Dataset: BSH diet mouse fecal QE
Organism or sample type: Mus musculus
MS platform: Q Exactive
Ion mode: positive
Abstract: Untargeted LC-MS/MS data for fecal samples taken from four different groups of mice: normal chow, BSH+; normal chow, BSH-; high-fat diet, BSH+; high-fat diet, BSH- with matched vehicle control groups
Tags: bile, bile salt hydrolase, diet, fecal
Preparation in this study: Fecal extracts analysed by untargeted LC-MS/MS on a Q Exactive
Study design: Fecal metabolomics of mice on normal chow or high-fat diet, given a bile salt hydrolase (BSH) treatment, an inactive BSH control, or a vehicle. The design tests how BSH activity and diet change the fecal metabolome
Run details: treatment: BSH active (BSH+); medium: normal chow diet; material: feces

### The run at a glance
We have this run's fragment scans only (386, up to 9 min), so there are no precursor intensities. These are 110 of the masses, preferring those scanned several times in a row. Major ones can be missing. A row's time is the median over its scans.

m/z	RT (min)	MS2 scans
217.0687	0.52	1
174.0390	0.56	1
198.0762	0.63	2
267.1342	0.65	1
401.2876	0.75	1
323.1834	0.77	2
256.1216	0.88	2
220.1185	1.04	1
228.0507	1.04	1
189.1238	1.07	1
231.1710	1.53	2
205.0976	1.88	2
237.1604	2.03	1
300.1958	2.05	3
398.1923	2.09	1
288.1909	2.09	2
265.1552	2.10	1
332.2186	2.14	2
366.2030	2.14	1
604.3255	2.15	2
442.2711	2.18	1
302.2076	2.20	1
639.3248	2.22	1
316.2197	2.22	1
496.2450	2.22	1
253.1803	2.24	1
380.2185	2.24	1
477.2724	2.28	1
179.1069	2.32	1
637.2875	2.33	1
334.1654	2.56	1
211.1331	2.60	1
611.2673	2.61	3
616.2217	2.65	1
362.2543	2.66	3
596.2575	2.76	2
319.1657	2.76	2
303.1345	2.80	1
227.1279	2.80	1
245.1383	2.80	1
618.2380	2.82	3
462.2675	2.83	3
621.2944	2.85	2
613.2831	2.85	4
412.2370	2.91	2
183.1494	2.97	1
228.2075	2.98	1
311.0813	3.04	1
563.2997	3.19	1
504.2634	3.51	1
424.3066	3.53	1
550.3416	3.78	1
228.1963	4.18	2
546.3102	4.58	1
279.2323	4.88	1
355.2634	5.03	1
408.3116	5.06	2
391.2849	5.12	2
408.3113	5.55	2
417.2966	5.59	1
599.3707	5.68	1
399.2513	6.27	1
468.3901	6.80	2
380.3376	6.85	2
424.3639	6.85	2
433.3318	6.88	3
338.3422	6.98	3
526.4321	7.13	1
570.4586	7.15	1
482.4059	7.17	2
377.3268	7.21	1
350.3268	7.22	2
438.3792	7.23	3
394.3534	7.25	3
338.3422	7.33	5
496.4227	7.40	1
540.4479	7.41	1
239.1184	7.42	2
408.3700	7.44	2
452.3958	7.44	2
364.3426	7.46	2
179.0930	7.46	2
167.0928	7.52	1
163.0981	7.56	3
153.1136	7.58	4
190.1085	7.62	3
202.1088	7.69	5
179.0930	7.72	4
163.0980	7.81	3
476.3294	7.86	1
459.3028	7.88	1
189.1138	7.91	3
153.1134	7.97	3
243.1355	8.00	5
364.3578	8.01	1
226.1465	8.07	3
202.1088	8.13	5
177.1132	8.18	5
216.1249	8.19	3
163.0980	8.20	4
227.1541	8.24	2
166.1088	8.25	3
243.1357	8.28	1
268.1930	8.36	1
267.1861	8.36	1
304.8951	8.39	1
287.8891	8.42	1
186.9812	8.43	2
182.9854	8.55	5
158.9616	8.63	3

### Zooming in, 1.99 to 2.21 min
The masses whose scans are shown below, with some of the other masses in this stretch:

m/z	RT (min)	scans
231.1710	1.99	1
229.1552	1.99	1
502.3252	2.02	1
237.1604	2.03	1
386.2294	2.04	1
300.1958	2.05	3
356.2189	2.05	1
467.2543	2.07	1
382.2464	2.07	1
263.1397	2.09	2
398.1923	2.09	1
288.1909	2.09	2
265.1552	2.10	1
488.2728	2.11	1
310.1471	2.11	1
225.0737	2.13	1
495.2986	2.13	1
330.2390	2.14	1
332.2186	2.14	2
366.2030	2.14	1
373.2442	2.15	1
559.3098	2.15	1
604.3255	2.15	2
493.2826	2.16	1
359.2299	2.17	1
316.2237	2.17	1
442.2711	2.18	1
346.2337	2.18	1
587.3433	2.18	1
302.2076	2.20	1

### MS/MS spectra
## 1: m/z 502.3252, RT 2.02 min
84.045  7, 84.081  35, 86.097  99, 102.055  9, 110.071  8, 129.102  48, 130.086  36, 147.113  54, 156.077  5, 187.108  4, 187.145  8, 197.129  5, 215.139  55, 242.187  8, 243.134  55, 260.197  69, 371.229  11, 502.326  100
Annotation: Ion C23H44N5O7+, likely [M+H]+ of C23H43N5O7; structure open. Confidence 0.98.
Assigned peaks:
- 84.045 C4H6NO+
- 84.081 C5H10N+
- 86.097 C5H12N+
- 102.055 C4H8NO2+
- 110.071 C5H8N3+
- 129.102 C6H13N2O+
- 130.086 C6H12NO2+
- 147.113 C6H15N2O2+
- 156.077 C6H10N3O2+
- 187.108 C8H15N2O3+
- 187.145 C9H19N2O2+
- 197.129 C10H17N2O2+
- 215.139 C10H19N2O3+
- 242.187 C12H24N3O2+
- 243.134 C11H19N2O4+
- 260.197 C12H26N3O3+
- 371.229 C17H31N4O5+
- 502.326 C23H44N5O7+ (precursor)

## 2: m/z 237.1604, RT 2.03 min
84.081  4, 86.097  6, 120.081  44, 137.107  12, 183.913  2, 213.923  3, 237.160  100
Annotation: Composition C13H21N2O2+; not identified further. Confidence 0.99.
Assigned peaks:
- 84.081 C5H10N+
- 86.097 C5H12N+
- 120.081 C8H10N+
- 137.107 C8H13N2+
- 237.160 C13H21N2O2+ (precursor)

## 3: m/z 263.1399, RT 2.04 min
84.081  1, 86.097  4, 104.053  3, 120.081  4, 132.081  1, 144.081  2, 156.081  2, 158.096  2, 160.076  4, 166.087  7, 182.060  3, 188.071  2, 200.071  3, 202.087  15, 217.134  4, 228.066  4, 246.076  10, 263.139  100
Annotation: Best ion formula, uncertain: C14H19N2O3+. This scan alone may not settle the call. Confidence 0.74.
Assigned peaks:
- 84.081 C5H10N+
- 86.097 C5H12N+
- 120.081 C8H10N+
- 132.081 C9H10N+
- 144.081 C10H10N+
- 156.081 C11H10N+
- 158.096 C11H12N+
- 160.076 C10H10NO+
- 166.087 C9H12NO2+ (C5H7NO lost)
- 182.060 C12H8NO+
- 188.071 C11H10NO2+ (C3H9NO lost)
- 200.071 C12H10NO2+
- 202.087 C12H12NO2+ (C2H7NO lost)
- 217.134 C13H17N2O+ (CH2O2 lost)
- 263.139 C14H19N2O3+ (precursor)

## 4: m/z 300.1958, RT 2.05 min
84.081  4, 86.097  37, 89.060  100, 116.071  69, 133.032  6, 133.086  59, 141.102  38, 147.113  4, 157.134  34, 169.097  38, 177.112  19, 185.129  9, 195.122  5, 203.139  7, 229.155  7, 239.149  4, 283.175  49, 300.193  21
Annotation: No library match. No confident formula. Small ions: 116.071 C5H10NO2+, 89.060 C4H9O2+, 86.097 C5H12N+. Commonly read as 89.060 (polyethylene glycol unit), 86.097 (leucine or isoleucine immonium), though other structures fit.

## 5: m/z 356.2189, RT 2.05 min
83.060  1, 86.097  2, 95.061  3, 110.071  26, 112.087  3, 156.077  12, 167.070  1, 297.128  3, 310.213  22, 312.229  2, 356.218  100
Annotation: Ion C17H30N3O5+, likely [M+H]+ of C17H29N3O5; structure open. Confidence 0.85. Likely class: Carboxylic acids and derivatives.
Assigned peaks:
- 83.060 C4H7N2+
- 86.097 C5H12N+
- 95.061 C5H7N2+
- 110.071 C5H8N3+
- 112.087 C5H10N3+
- 156.077 C6H10N3O2+
- 167.070 C9H11O3+
- 310.213 C16H28N3O3+ (CH2O2 lost)
- 312.229 C16H30N3O3+ (CO2 lost)
- 356.218 C17H30N3O5+ (precursor)

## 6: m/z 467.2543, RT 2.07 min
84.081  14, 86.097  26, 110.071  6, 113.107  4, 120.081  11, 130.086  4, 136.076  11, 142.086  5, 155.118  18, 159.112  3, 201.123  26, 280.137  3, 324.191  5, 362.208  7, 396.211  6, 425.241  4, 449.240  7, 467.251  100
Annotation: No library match. Tentative formulas, best first: C27H35N2O5+ 0.71. The first would be C27H34N2O5 as [M+H]+. Assuming C27H35N2O5+: assigned product ions: 201.123 C9H17N2O3+, 159.112 C7H15N2O2+, 155.118 C8H15N2O+, 142.086 C7H12NO2+, 136.076 C8H10NO+, 130.086 C6H12NO2+, 120.081 C8H10N+, 113.107 C6H13N2+, 86.097 C5H12N+, 84.081 C5H10N+.

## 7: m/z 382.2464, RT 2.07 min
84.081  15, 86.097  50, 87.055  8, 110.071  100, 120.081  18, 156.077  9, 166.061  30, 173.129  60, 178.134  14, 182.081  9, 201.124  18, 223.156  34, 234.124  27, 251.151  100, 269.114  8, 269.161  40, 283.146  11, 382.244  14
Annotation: Tentatively CCC(C)C(NC(=O)C(Cc1cnc[nH]1)NC(=O)C(N)CC(C)C)C(=O)O or a related isomer (C18H31N5O4, [M+H]+). Confidence 0.52.
Assigned peaks:
- 84.081 C5H10N+
- 86.097 C5H12N+
- 87.055 C3H7N2O+
- 110.071 C5H8N3+
- 120.081 C8H10N+
- 156.077 C6H10N3O2+
- 166.061 C7H8N3O2+
- 173.129 C8H17N2O2+
- 178.134 C10H16N3+
- 182.081 C9H12NO3+
- 201.124 C9H17N2O3+
- 223.156 C11H19N4O+
- 234.124 C12H16N3O2+
- 251.151 C12H19N4O2+
- 269.161 C12H21N4O3+
- 382.244 C18H32N5O4+ (precursor)

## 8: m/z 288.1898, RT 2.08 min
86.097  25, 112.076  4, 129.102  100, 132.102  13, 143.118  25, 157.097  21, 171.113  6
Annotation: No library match. No confident formula. Small ions: 132.102 C6H14NO2+, 86.097 C5H12N+. Commonly read as 86.097 (leucine or isoleucine immonium), though other structures fit.

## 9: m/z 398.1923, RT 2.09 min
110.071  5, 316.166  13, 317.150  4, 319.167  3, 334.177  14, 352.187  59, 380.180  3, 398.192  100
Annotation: Best ion formula, uncertain: C18H28N3O7+. Confidence 0.64.
Assigned peaks:
- 110.071 C5H8N3+
- 316.166 C17H22N3O3+
- 317.150 C17H21N2O4+
- 319.167 C17H23N2O4+ (CH5NO3 lost)
- 334.177 C17H24N3O4+ (CH2O2 + H2O lost)
- 352.187 C17H26N3O5+ (CH2O2 lost)
- 398.192 C18H28N3O7+ (precursor)

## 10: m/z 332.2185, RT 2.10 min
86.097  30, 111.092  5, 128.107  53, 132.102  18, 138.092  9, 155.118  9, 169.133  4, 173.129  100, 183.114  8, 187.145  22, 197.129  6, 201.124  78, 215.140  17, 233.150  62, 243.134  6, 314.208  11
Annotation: Ion C15H30N3O5+, likely [M+H]+ of C15H29N3O5; structure open. Confidence 1.00. Likely class: Polypeptides.
Chance of each structure for C15H29N3O5 [M+H]+:
- Val-Thr-Ile, CCC(C)C(NC(=O)C(NC(=O)C(N)C(C)C)C(C)O)C(=O)O: 0.08
- Val-Thr-Leu, CC(C)CC(NC(=O)C(NC(=O)C(N)C(C)C)C(C)O)C(=O)O: 0.06
- not listed: 0.86
Assigned peaks:
- 86.097 C5H12N+
- 111.092 C6H11N2+
- 128.107 C7H14NO+
- 132.102 C6H14NO2+
- 138.092 C8H12NO+
- 155.118 C8H15N2O+
- 169.133 C9H17N2O+
- 173.129 C8H17N2O2+
- 183.114 C9H15N2O2+
- 187.145 C9H19N2O2+
- 197.129 C10H17N2O2+
- 201.124 C9H17N2O3+
- 215.140 C10H19N2O3+
- 233.150 C10H21N2O4+ (C5H9NO lost)
- 243.134 C11H19N2O4+ (C4H11NO lost)
- 314.208 C15H28N3O4+ (H2O lost)

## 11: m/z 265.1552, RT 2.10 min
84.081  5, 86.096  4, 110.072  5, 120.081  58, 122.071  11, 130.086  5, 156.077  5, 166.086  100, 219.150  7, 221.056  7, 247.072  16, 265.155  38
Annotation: Ion C14H21N2O3+, likely [M+H]+ of C14H20N2O3; structure open. Confidence 0.96. Likely class: Carboxylic acids and derivatives.
Assigned peaks:
- 84.081 C5H10N+
- 86.096 C5H12N+
- 120.081 C8H10N+
- 130.086 C6H12NO2+
- 166.086 C9H12NO2+ (C5H9NO lost)
- 219.150 C13H19N2O+ (CH2O2 lost)
- 265.155 C14H21N2O3+ (precursor)

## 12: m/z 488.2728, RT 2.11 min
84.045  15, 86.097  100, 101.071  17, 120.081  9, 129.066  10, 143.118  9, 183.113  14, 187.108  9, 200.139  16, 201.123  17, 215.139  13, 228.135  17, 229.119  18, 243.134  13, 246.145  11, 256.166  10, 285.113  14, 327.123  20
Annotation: Ion C21H38N5O8+, likely [M+H]+ of C21H37N5O8; structure open. This scan alone may not settle the call. Confidence 0.79.
Assigned peaks:
- 84.045 C4H6NO+
- 86.097 C5H12N+
- 101.071 C4H9N2O+
- 120.081 C8H10N+
- 129.066 C5H9N2O2+
- 143.118 C7H15N2O+
- 183.113 C9H15N2O2+
- 187.108 C8H15N2O3+
- 200.139 C9H18N3O2+
- 201.123 C9H17N2O3+
- 215.139 C10H19N2O3+
- 228.135 C10H18N3O3+
- 229.119 C10H17N2O4+
- 243.134 C11H19N2O4+
- 246.145 C10H20N3O4+
- 256.166 C12H22N3O3+

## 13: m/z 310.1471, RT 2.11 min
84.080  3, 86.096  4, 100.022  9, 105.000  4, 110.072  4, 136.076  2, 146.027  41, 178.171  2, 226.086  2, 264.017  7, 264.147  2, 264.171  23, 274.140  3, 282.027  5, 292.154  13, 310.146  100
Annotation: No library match. No confident formula. Small ions: 136.076 C8H10NO+, 110.072 C5H8N3+, 86.096 C5H12N+, 84.080 C5H10N+.

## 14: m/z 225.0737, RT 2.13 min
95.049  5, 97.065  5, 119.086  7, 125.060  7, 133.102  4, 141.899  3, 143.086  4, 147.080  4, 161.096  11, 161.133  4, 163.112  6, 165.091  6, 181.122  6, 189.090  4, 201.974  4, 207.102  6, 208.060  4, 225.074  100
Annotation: Best ion formula, uncertain: C9H14NaO5+. The call may need more than this one scan.

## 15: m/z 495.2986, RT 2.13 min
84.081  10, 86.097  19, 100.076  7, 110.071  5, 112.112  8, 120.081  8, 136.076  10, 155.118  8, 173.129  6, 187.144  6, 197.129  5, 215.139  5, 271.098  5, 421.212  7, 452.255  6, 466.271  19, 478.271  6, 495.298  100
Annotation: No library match. Tentative formulas, best first: C28H39N4O4+ 0.25. Precursor loses NH3 to 478.271. Small ions: 173.129 C8H17N2O2+, 155.118 C8H15N2O+, 136.076 C8H10NO+, 120.081 C8H10N+, 112.112 C7H14N+, 110.071 C5H8N3+, 100.076 C5H10NO+, 86.097 C5H12N+, 84.081 C5H10N+. Commonly read as 136.076 (tyrosine immonium), 120.081 (phenylalanine immonium), 110.071 (histidine immonium), though other structures fit.

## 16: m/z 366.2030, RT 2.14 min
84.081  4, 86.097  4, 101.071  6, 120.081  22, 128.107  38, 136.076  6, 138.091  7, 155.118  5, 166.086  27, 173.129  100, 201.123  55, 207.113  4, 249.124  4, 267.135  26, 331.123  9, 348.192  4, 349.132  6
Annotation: Ion C18H28N3O5+, likely [M+H]+ of C18H27N3O5; structure open. Confidence 0.99.
Chance of each structure for C18H27N3O5 [M+H]+:
- Val-Thr-Phe, CC(C)C(N)C(=O)NC(C(=O)NC(Cc1ccccc1)C(=O)O)C(C)O: 0.44
- not listed: 0.56
Assigned peaks:
- 84.081 C5H10N+
- 86.097 C5H12N+
- 101.071 C4H9N2O+
- 120.081 C8H10N+
- 128.107 C7H14NO+
- 136.076 C8H10NO+
- 138.091 C8H12NO+
- 155.118 C8H15N2O+
- 166.086 C9H12NO2+
- 173.129 C8H17N2O2+
- 201.123 C9H17N2O3+
- 207.113 C11H15N2O2+
- 249.124 C13H17N2O3+
- 267.135 C13H19N2O4+ (C5H9NO lost)
- 348.192 C18H26N3O4+ (H2O lost)

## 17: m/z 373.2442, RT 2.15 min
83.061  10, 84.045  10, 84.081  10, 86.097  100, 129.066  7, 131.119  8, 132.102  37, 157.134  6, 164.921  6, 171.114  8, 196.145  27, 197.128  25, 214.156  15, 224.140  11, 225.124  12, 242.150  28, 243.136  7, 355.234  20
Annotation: Tentatively Gln-Leu-Ile, CCC(C)C(NC(=O)C(CC(C)C)NC(=O)C(N)CCC(N)=O)C(=O)O or a related isomer (C17H32N4O5, [M+H]+). Confidence 0.51.
Assigned peaks:
- 83.061 C4H7N2+
- 84.045 C4H6NO+
- 84.081 C5H10N+
- 86.097 C5H12N+
- 129.066 C5H9N2O2+
- 131.119 C6H15N2O+
- 132.102 C6H14NO2+
- 157.134 C8H17N2O+
- 171.114 C8H15N2O2+
- 196.145 C10H18N3O+
- 197.128 C10H17N2O2+
- 214.156 C10H20N3O2+
- 224.140 C11H18N3O2+
- 225.124 C11H17N2O3+
- 242.150 C11H20N3O3+
- 355.234 C17H31N4O4+ (H2O lost)

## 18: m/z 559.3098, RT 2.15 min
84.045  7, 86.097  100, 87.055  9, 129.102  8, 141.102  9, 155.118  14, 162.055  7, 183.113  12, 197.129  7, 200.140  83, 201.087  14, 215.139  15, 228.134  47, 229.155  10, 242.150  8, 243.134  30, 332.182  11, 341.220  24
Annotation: Ion C24H43N6O9+, likely [M+H]+ of C24H42N6O9; structure open. Confidence 0.89.
Assigned peaks:
- 84.045 C4H6NO+
- 86.097 C5H12N+
- 87.055 C3H7N2O+
- 129.102 C6H13N2O+
- 141.102 C7H13N2O+
- 155.118 C8H15N2O+
- 162.055 C9H8NO2+
- 183.113 C9H15N2O2+
- 197.129 C10H17N2O2+
- 200.140 C9H18N3O2+
- 201.087 C8H13N2O4+
- 215.139 C10H19N2O3+
- 228.134 C10H18N3O3+
- 229.155 C11H21N2O3+
- 242.150 C11H20N3O3+
- 243.134 C11H19N2O4+
- 332.182 C14H26N3O6+

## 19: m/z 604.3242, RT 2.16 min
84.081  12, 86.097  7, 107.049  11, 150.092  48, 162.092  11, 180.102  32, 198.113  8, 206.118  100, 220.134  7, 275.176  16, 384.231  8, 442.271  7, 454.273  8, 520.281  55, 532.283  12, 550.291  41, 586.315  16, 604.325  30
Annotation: Best ion formula, uncertain: C31H46N3O9+. Confidence 0.59.
Chance of each structure for C31H45N3O9 [M+H]+:
- O=C(CCc1ccc(O)cc1)NCCCN(CCCCNCC(=O)C(O)C(O)C(O)CO)C(=O)CCc1ccc(O)cc1 (in silico): 0.14
- not listed: 0.86
Assigned peaks:
- 84.081 C5H10N+
- 86.097 C5H12N+
- 107.049 C7H7O+
- 150.092 C9H12NO+
- 162.092 C10H12NO+
- 180.102 C10H14NO2+
- 198.113 C10H16NO3+
- 206.118 C12H16NO2+
- 220.134 C13H18NO2+
- 275.176 C16H23N2O2+
- 442.271 C25H36N3O4+
- 520.281 C30H38N3O5+
- 550.291 C31H40N3O6+ (3 H2O lost)
- 586.315 C31H44N3O8+ (H2O lost)
- 604.325 C31H46N3O9+ (precursor)

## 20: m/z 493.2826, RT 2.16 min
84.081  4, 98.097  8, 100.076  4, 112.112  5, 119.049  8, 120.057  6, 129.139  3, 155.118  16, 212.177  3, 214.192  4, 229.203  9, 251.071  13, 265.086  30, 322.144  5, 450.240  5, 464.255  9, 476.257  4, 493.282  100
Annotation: Tentatively O=C1C2c3cc(ccc3OC2c2ccc(O)cc2)C2CC(O)=NCCCN1CCCCNCCCN2 or a related isomer (C28H36N4O4, [M+H]+). Confidence 0.52.
Chance of each structure for C28H36N4O4 [M+H]+:
- O=C1C2c3cc(ccc3OC2c2ccc(O)cc2)C2CC(O)=NCCCN1CCCCNCCCN2: 0.35
- O=C1CC2NCCCNCCCCN(CCCN1)C(=O)C=Cc1ccc(O)c(c1)Oc1ccc2cc1: 0.12
- O=C1CC2NCCCNCCCCN(CCCN1)C(=O)C1c3c(cccc32)OC1c1ccc(O)cc1: 0.11
- O=C1CC2NCCCCNCCCN(CCCN1)C(=O)C1c3cc2ccc3OC1c1ccc(O)cc1: 0.06
- not listed: 0.36
Assigned peaks:
- 84.081 C5H10N+
- 98.097 C6H12N+
- 100.076 C5H10NO+
- 112.112 C7H14N+
- 119.049 C8H7O+
- 120.057 C8H8O+•
- 129.139 C7H17N2+
- 155.118 C8H15N2O+
- 214.192 C11H24N3O+
- 229.203 C11H25N4O+
- 251.071 C16H11O3+
- 265.086 C17H13O3+
- 322.144 C20H20NO3+
- 450.240 C26H32N3O4+ (C2H5N lost)
- 464.255 C27H34N3O4+ (CH3N lost)
- 493.282 C28H37N4O4+ (precursor)

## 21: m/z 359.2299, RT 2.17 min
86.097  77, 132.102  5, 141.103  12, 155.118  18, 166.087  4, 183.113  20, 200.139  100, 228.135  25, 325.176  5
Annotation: Tentatively Asn-Leu-Ile, CCC(C)C(NC(=O)C(CC(C)C)NC(=O)C(N)CC(N)=O)C(=O)O or a related isomer (C16H30N4O5, [M+H]+). Confidence 0.52.
Assigned peaks:
- 86.097 C5H12N+
- 132.102 C6H14NO2+
- 141.103 C7H13N2O+
- 155.118 C8H15N2O+
- 166.087 C9H12NO2+
- 183.113 C9H15N2O2+
- 200.139 C9H18N3O2+
- 228.135 C10H18N3O3+

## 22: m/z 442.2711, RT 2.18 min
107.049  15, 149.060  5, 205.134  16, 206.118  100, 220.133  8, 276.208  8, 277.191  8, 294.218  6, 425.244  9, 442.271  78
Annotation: Ion C25H36N3O4+, likely [M+H]+ of C25H35N3O4; structure open. Confidence 0.87.
Chance of each structure for C25H35N3O4 [M+H]+:
- NCCCCN(CCCNC(=O)CCc1ccc(O)cc1)C(=O)CCc1ccc(O)cc1 (in silico): 0.11
- O=C(CCc1ccc(O)cc1)NCCCCNCCCNC(=O)CCc1ccc(O)cc1 (in silico): 0.05
- not listed: 0.84
Assigned peaks:
- 107.049 C7H7O+
- 149.060 C9H9O2+
- 205.134 C12H17N2O+
- 206.118 C12H16NO2+
- 220.133 C13H18NO2+
- 276.208 C16H26N3O+
- 277.191 C16H25N2O2+
- 294.218 C16H28N3O2+
- 425.244 C25H33N2O4+ (NH3 lost)
- 442.271 C25H36N3O4+ (precursor)

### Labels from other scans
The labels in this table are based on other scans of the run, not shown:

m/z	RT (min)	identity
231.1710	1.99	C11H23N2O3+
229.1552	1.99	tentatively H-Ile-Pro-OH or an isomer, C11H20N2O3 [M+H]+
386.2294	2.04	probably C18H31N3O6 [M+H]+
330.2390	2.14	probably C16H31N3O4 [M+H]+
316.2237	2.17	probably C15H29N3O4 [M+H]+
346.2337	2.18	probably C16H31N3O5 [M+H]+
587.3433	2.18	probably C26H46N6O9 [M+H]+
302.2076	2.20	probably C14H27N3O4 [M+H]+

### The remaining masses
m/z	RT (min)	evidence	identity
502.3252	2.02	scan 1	probably C23H43N5O7 [M+H]+
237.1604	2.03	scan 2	C13H21N2O2+
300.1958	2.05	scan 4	no label
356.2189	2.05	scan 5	probably C17H29N3O5 [M+H]+
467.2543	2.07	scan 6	no label
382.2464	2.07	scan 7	tentatively CCC(C)C(NC(=O)C(Cc1cnc[nH]1)NC(=O)C(N)CC(C)C)C(=O)O or an isomer, C18H31N5O4 [M+H]+
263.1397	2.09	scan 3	tentatively C14H19N2O3+
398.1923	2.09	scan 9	tentatively C18H28N3O7+
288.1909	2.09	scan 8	no label
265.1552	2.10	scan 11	probably C14H20N2O3 [M+H]+
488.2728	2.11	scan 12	probably C21H37N5O8 [M+H]+
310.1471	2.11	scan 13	no label
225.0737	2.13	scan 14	tentatively C9H14NaO5+
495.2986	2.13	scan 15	no label
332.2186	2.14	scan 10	probably C15H29N3O5 [M+H]+
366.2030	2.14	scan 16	probably C18H27N3O5 [M+H]+
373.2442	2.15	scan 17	tentatively Gln-Leu-Ile or an isomer, C17H32N4O5 [M+H]+
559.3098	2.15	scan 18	probably C24H42N6O9 [M+H]+
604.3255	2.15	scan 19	tentatively C31H46N3O9+
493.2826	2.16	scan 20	tentatively O=C1C2c3cc(ccc3OC2c2ccc(O)cc2)C2CC(O)=NCCCN1CCCCNCCCN2 or an isomer, C28H36N4O4 [M+H]+
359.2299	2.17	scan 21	tentatively Asn-Leu-Ile or an isomer, C16H30N4O5 [M+H]+
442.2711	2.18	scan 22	probably C25H35N3O4 [M+H]+